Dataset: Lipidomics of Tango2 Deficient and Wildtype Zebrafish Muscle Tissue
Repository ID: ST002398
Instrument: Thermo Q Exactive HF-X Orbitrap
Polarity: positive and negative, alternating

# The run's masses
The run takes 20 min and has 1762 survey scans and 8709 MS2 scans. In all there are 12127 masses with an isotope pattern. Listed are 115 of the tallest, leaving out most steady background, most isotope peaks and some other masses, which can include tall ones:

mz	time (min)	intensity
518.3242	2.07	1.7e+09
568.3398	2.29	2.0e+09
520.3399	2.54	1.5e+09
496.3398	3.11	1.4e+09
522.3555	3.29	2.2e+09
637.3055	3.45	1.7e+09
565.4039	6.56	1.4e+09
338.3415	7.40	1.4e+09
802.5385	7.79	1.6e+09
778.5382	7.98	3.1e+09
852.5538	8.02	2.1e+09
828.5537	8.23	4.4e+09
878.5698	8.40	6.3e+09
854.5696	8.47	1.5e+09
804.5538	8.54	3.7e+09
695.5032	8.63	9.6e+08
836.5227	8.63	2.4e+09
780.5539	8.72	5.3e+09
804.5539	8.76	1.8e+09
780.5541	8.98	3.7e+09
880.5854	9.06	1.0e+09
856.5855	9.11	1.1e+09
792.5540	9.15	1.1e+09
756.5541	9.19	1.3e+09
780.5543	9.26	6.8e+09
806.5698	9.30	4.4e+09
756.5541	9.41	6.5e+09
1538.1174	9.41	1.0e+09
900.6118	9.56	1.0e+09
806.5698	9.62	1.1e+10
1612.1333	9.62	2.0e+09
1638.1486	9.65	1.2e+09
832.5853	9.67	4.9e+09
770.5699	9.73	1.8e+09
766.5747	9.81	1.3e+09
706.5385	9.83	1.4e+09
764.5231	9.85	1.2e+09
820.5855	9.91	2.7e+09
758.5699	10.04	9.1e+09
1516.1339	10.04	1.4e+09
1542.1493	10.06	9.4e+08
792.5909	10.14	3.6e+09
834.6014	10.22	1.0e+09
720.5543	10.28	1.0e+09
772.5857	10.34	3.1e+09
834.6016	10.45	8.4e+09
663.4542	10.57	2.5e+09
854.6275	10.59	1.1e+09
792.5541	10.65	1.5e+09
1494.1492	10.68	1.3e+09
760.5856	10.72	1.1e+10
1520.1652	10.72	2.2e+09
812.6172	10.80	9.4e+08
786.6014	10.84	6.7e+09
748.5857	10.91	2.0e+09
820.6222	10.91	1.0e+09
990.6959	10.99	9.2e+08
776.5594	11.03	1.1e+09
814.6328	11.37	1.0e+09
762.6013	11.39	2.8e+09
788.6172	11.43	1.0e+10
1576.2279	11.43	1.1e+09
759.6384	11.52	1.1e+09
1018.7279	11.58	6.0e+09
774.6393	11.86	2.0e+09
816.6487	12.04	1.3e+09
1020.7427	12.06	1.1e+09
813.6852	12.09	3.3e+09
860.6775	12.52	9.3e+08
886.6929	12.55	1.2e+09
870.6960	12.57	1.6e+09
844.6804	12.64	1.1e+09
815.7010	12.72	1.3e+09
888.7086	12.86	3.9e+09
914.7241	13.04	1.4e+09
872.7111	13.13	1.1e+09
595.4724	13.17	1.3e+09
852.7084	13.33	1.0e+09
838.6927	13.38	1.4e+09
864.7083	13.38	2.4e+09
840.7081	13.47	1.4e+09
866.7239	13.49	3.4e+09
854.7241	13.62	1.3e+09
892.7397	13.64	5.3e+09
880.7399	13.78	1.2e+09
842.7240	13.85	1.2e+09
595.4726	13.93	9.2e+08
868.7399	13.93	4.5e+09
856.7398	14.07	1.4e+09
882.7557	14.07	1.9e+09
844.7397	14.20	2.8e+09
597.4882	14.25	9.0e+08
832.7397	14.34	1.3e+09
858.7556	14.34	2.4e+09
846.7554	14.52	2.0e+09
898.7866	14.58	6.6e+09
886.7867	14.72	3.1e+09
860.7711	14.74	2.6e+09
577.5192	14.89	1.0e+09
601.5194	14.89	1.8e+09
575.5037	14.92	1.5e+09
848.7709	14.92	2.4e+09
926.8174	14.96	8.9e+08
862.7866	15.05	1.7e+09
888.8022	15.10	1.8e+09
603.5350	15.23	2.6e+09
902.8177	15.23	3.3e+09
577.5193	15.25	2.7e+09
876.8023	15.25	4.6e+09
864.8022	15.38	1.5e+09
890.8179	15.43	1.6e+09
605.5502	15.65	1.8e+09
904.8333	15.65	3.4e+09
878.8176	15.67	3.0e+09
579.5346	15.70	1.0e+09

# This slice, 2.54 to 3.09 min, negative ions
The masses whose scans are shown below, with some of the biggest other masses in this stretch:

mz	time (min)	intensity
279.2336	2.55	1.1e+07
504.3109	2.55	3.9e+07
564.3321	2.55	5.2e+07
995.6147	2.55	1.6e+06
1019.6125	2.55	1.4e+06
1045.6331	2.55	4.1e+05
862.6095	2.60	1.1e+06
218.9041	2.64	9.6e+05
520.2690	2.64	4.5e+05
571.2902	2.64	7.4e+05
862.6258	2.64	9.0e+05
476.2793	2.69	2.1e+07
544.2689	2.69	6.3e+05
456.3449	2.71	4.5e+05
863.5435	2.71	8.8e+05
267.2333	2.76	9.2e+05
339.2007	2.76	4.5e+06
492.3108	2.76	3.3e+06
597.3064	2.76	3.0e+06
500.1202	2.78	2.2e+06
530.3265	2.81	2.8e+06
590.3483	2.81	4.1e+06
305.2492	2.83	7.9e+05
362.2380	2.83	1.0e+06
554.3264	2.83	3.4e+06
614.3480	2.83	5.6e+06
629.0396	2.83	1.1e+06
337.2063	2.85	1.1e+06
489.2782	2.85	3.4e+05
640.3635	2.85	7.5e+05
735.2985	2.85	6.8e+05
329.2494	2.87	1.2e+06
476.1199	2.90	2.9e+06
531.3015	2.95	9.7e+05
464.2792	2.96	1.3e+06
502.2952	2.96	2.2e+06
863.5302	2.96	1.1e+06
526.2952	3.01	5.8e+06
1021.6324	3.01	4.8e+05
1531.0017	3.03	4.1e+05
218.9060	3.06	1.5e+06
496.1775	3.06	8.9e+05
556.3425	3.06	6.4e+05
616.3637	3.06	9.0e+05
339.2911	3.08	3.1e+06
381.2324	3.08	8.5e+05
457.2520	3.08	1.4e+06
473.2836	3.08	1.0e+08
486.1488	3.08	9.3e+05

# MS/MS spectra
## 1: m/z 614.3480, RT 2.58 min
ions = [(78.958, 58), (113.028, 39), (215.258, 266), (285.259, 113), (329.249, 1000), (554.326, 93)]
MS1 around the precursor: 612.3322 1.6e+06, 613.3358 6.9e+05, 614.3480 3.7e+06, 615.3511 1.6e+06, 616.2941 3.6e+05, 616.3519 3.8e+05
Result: lysophosphatidylcholine; LPC 22:5; C30H52NO7P; [M+HCOO]-. The chain is known only by its carbons and double bonds.
Assigned peaks:
- 285.259 C21H33-
- 329.249 C22H33O2-
- 554.326 C29H49NO7P- (C2H4O2 lost)

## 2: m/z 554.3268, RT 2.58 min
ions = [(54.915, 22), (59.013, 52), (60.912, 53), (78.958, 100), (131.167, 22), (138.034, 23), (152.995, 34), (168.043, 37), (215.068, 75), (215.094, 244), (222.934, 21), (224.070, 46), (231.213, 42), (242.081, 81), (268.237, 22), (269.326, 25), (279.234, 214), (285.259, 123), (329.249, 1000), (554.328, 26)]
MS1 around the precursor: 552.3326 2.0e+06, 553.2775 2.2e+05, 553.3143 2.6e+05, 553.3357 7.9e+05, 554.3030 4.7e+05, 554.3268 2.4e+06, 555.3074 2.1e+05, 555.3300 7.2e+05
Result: Ion C29H49NO7P-, likely [M-H]- of C29H50NO7P; structure open. Confidence 0.88. Class: Glycerophospholipids.
Structure candidates for C29H50NO7P [M-H]-, most likely first:
- 19% CCCCCC=CCC=CCC=CCC=CCC=CCCC(=O)OCC(O)COP(=O)(O)OCCN(C)C (in silico)
- 81% none of these
Assigned peaks:
- 224.070 C7H15NO5P-
- 231.213 C17H27-
- 242.081 C7H17NO6P-
- 279.234 C18H31O2-
- 285.259 C21H33-
- 329.249 C22H33O2-
- 554.328 C29H49NO7P- precursor

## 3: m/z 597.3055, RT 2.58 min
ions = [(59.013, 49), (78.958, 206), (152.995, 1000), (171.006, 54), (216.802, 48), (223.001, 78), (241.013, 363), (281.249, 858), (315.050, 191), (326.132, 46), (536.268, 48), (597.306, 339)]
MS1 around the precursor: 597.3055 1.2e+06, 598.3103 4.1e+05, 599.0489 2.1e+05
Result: [M-H]- of LPI 18:1, C27H51O12P (rule-based lipid annotation).
Assigned peaks:
- 241.013 C6H10O8P-
- 281.249 C18H33O2-
- 315.050 C9H16O10P-
- 597.306 C27H50O12P- precursor

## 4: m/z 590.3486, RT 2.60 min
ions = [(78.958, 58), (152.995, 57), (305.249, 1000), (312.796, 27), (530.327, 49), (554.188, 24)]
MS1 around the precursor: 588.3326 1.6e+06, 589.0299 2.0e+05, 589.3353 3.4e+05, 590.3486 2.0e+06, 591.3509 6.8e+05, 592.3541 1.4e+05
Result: [M+HCOO]- of LPC 20:3, C28H52NO7P (rule-based lipid annotation).
Assigned peaks:
- 305.249 C20H33O2-
- 530.327 C27H49NO7P- (C2H4O2 lost)

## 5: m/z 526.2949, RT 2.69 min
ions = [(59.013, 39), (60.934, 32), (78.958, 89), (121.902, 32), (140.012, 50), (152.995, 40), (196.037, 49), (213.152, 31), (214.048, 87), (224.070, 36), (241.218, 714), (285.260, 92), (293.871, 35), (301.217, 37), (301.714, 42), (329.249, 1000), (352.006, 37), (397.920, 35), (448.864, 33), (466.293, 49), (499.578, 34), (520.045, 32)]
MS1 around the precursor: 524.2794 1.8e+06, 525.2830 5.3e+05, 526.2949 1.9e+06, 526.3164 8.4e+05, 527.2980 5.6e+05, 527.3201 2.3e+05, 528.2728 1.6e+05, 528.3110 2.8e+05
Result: LPE 22:5, C27H46NO7P, [M-H]-; lysophosphatidylethanolamine by its class-specific fragments. The chain is known only by its carbons and double bonds.
Assigned peaks:
- 140.012 C2H7NO4P-
- 241.218 C15H29O2-
- 285.260 C21H33-
- 329.249 C22H33O2-

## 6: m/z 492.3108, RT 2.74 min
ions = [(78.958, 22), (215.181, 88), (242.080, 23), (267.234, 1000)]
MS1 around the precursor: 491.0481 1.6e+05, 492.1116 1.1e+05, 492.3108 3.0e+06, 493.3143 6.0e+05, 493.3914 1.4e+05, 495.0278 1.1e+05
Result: Ion C24H47NO7P-, likely [M-H]- of C24H48NO7P; structure open. Confidence 0.73. Class: Glycerophospholipids.
Structure candidates for C24H48NO7P [M-H]-, most likely first:
- 10% CCCCCCCC=CCCCCCCCC(=O)OCC(O)COP(=O)(O)OCCN(C)C (in silico)
- 5% CCCCCCC1CC1CCCCCCCC(=O)OCC(O)COP(=O)(O)OCCN(C)C (in silico)
- 85% none of these
Assigned peaks:
- 215.181 C16H23-
- 267.234 C17H31O2-

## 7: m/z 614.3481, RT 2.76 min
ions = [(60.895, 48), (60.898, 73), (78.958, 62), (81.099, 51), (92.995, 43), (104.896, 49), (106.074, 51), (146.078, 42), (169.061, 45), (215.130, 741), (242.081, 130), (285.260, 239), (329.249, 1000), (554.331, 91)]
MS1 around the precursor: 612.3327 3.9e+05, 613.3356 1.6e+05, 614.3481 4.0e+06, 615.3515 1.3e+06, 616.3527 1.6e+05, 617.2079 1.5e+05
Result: Lipid: LPC 22:5 (C30H52NO7P, [M+HCOO]-). Double-bond position and branching are not determined.
Assigned peaks:
- 215.130 C11H19O4-
- 242.081 C7H17NO6P-
- 285.260 C21H33-
- 329.249 C22H33O2-

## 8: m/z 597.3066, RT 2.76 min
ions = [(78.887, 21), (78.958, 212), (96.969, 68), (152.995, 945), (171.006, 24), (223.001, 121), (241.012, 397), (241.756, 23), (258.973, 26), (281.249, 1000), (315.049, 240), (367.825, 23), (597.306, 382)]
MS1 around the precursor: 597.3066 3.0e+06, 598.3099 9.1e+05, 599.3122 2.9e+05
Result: [M-H]- of LPI 18:1, C27H51O12P (rule-based lipid annotation). The chain is known only by its carbons and double bonds.
Assigned peaks:
- 241.012 C6H10O8P-
- 281.249 C18H33O2-
- 315.049 C9H16O10P-
- 597.306 C27H50O12P- precursor

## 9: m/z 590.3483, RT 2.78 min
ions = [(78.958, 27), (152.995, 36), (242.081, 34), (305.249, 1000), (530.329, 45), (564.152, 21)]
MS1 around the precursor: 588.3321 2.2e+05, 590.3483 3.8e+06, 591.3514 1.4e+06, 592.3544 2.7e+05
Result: Fragments are those of a lysophosphatidylcholine. Mass fits LPC 20:3, C28H52NO7P, as [M+HCOO]-.
Assigned peaks:
- 305.249 C20H33O2-
- 530.329 C27H49NO7P- (C2H4O2 lost)

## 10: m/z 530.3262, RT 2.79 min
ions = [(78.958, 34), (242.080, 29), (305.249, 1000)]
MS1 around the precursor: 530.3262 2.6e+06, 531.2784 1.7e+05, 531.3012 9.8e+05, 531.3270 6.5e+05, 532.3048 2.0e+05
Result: Ion C27H49NO7P-, likely [M-H]- of C27H50NO7P; structure open. Confidence 0.96. Class: Glycerophospholipids.
Structure candidates for C27H50NO7P [M-H]-, most likely first:
- 12% CCCCCCCCC=CCC=CCC=CCCCC(=O)OCC(O)COP(=O)(O)OCCN(C)C (in silico)
- 88% none of these
Assigned peaks:
- 305.249 C20H33O2-

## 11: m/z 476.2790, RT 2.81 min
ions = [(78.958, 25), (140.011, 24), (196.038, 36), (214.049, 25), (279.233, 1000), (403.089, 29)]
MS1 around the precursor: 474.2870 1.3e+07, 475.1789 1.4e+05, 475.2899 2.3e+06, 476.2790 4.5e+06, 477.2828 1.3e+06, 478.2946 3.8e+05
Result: Level 3: LPE 18:2 | C23H44NO7P | [M-H]-. Double-bond position and branching are not determined.
Assigned peaks:
- 279.233 C18H31O2-

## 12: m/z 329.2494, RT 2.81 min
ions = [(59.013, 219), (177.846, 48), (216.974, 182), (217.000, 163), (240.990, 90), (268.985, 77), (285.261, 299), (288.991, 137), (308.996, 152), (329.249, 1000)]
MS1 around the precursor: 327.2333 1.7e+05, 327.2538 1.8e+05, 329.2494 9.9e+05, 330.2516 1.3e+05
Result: This mass peaks at the same time as that of scan 1, whose fragments include this mass, so it may be a piece broken off in the ion source. Without that clue: Likely the lipid FA 22:5 (C22H34O2, [M-H]-).

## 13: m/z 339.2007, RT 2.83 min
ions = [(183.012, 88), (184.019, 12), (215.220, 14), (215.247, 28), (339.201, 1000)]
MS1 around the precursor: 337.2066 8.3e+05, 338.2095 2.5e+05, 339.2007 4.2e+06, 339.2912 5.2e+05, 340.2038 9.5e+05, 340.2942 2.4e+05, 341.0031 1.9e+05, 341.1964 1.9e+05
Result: Tentative composition C19H31O3S-. This scan alone may not settle the call.

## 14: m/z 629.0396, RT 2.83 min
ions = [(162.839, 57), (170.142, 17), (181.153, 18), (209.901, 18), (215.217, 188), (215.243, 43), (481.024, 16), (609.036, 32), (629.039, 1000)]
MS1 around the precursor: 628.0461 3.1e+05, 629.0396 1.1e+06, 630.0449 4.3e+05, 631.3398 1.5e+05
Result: Likely inorganic or metal-containing ion. This scan alone may not settle the call. Confidence 0.78.

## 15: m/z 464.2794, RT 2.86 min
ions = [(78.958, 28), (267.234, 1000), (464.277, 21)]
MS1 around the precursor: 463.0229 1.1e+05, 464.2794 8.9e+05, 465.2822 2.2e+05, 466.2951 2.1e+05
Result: Likely the lipid LPE 17:1 (C22H44NO7P, [M-H]-). Confidence 0.75.
Assigned peaks:
- 267.234 C17H31O2-
- 464.277 C22H43NO7P- precursor

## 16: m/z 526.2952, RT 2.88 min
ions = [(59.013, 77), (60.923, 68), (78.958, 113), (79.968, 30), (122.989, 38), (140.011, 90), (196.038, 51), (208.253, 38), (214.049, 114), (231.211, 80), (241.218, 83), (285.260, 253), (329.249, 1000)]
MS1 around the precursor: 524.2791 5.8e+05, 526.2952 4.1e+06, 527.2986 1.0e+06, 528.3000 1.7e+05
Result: lysophosphatidylethanolamine; LPE 22:5; C27H46NO7P; [M-H]-.
Assigned peaks:
- 196.038 C5H11NO5P-
- 214.049 C5H13NO6P-
- 241.218 C15H29O2-
- 285.260 C21H33-
- 329.249 C22H33O2-

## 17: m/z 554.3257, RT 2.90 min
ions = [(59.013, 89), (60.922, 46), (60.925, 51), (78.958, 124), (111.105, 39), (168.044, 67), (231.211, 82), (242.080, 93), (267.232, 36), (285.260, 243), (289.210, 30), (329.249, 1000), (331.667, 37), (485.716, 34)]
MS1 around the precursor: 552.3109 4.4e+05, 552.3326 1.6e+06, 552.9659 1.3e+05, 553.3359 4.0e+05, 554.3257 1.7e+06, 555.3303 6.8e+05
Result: Ion C29H49NO7P-, likely [M-H]- of C29H50NO7P; structure open. Confidence 0.89. Class: Glycerophospholipids.
Structure candidates for C29H50NO7P [M-H]-, most likely first:
- 19% CCCCCC=CCC=CCC=CCC=CCC=CCCC(=O)OCC(O)COP(=O)(O)OCCN(C)C (in silico)
- 81% none of these
Assigned peaks:
- 168.044 C4H11NO4P-
- 242.080 C7H17NO6P-
- 285.260 C21H33-
- 329.249 C22H33O2-

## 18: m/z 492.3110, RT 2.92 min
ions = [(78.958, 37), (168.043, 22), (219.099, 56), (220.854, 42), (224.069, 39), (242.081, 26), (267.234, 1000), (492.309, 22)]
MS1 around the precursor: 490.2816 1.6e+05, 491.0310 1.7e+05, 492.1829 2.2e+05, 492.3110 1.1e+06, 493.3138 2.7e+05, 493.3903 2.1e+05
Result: Ion C24H47NO7P-, likely [M-H]- of C24H48NO7P; structure open. Confidence 0.72. Class: Glycerophospholipids.
Structure candidates for C24H48NO7P [M-H]-, most likely first:
- 10% CCCCCCCC=CCCCCCCCC(=O)OCC(O)COP(=O)(O)OCCN(C)C (in silico)
- 5% CCCCCCC1CC1CCCCCCCC(=O)OCC(O)COP(=O)(O)OCCN(C)C (in silico)
- 85% none of these
Assigned peaks:
- 267.234 C17H31O2-
- 492.309 C24H47NO7P- precursor

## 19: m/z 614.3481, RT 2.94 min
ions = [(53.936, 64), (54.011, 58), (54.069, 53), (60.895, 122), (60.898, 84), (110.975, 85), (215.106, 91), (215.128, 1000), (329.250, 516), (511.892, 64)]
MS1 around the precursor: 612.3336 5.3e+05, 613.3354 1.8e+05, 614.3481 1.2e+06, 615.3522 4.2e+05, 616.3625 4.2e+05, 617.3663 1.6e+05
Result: Tentative composition C31H53NO9P-.

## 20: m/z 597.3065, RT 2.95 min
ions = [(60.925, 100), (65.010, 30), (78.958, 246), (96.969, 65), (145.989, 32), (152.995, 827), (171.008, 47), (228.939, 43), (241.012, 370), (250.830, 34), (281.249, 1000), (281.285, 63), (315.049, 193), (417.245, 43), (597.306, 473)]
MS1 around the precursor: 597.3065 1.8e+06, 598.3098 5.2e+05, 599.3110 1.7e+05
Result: [M-H]- of LPI 18:1, C27H51O12P (rule-based lipid annotation).
Assigned peaks:
- 171.008 C3H8O6P-
- 228.939 C3H2O10P-
- 241.012 C6H10O8P-
- 281.249 C18H33O2-
- 315.049 C9H16O10P-
- 597.306 C27H50O12P- precursor

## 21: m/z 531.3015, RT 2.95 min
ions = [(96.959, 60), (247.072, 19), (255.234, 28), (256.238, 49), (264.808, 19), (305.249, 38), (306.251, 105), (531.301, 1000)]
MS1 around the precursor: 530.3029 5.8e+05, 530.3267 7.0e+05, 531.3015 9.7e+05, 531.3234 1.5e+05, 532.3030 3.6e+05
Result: Tentative composition C27H47O8S-. This scan alone may not settle the call.

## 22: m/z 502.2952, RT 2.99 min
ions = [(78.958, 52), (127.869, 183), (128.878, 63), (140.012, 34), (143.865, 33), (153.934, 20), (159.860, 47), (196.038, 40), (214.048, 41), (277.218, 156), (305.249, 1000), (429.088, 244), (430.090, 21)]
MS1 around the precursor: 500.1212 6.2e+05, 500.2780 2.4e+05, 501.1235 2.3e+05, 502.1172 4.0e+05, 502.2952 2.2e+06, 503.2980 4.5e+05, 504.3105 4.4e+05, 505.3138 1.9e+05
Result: Level 3: LPE 20:3 | C25H46NO7P | [M-H]-. The chain is known only by its carbons and double bonds.
Assigned peaks:
- 277.218 C18H29O2-
- 305.249 C20H33O2-

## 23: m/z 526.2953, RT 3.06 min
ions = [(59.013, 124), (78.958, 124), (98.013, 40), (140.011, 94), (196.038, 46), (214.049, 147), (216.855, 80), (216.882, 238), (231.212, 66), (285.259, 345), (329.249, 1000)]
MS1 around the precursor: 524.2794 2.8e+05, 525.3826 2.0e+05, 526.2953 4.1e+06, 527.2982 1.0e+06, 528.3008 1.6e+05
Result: Fragments are those of a lysophosphatidylethanolamine. Mass fits LPE 22:5, C27H46NO7P, as [M-H]-.
Assigned peaks:
- 214.049 C5H13NO6P-
- 231.212 C17H27-
- 285.259 C21H33-
- 329.249 C22H33O2-

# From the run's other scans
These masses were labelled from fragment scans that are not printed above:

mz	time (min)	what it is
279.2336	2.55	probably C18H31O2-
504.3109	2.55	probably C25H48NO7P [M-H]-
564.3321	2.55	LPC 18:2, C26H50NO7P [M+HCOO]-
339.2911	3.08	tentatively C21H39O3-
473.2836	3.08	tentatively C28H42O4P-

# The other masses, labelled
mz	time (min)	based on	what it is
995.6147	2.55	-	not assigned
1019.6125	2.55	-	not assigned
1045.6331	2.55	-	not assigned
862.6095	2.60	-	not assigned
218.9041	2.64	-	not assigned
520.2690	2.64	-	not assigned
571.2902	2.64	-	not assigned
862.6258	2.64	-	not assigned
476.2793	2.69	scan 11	LPE 18:2, C23H44NO7P [M-H]-
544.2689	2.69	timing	probably [M-H+HCOONa]- of the molecule that gives 476.2793 (LPE 18:2)
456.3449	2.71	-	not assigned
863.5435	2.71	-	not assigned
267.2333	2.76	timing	probably an in-source fragment of the molecule that gives 492.3108 (C24H48NO7P)
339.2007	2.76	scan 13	tentatively C19H31O3S-
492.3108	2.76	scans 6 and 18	probably C24H48NO7P [M-H]-
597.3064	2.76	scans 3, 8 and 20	LPI 18:1, C27H51O12P [M-H]-
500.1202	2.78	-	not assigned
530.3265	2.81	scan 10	probably C27H50NO7P [M-H]-
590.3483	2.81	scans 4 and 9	LPC 20:3, C28H52NO7P [M+HCOO]-
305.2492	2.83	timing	probably an in-source fragment of the molecule that gives 590.3483 (LPC 20:3)
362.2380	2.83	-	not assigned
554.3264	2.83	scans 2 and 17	probably C29H50NO7P [M-H]-
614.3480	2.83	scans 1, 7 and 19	LPC 22:5, C30H52NO7P [M+HCOO]-
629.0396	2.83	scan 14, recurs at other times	probably an inorganic or metal-containing ion (perhaps background, or a peak's tail)
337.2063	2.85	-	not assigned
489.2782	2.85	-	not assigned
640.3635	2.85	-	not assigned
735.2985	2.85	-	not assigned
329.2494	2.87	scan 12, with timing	likely FA 22:5, C22H34O2 [M-H]-, though it may just be an in-source fragment of the molecule that gives 614.3480 (LPC 22:5)
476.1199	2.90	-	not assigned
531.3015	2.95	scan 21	tentatively C27H47O8S-
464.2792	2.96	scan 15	likely LPE 17:1, C22H44NO7P [M-H]-, often an added standard
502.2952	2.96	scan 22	LPE 20:3, C25H46NO7P [M-H]-
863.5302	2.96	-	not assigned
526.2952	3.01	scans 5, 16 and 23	LPE 22:5, C27H46NO7P [M-H]-
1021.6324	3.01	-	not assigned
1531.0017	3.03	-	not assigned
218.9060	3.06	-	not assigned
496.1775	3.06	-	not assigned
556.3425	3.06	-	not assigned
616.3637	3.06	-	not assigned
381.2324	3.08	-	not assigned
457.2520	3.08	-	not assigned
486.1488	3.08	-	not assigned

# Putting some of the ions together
- At 2.69 min, 2 masses probably come from one molecule, LPE 18:2 (C23H44NO7P): 476.2793 [M-H]- and 544.2689 [M-H+HCOONa]-.
- At 2.76 min, 2 masses probably come from one molecule, C24H48NO7P: 492.3108 [M-H]- and 267.2333 fragment.
- At 2.81 min, 2 masses probably come from one molecule, LPC 20:3 (C28H52NO7P): 590.3483 [M+HCOO]- and 305.2492 fragment.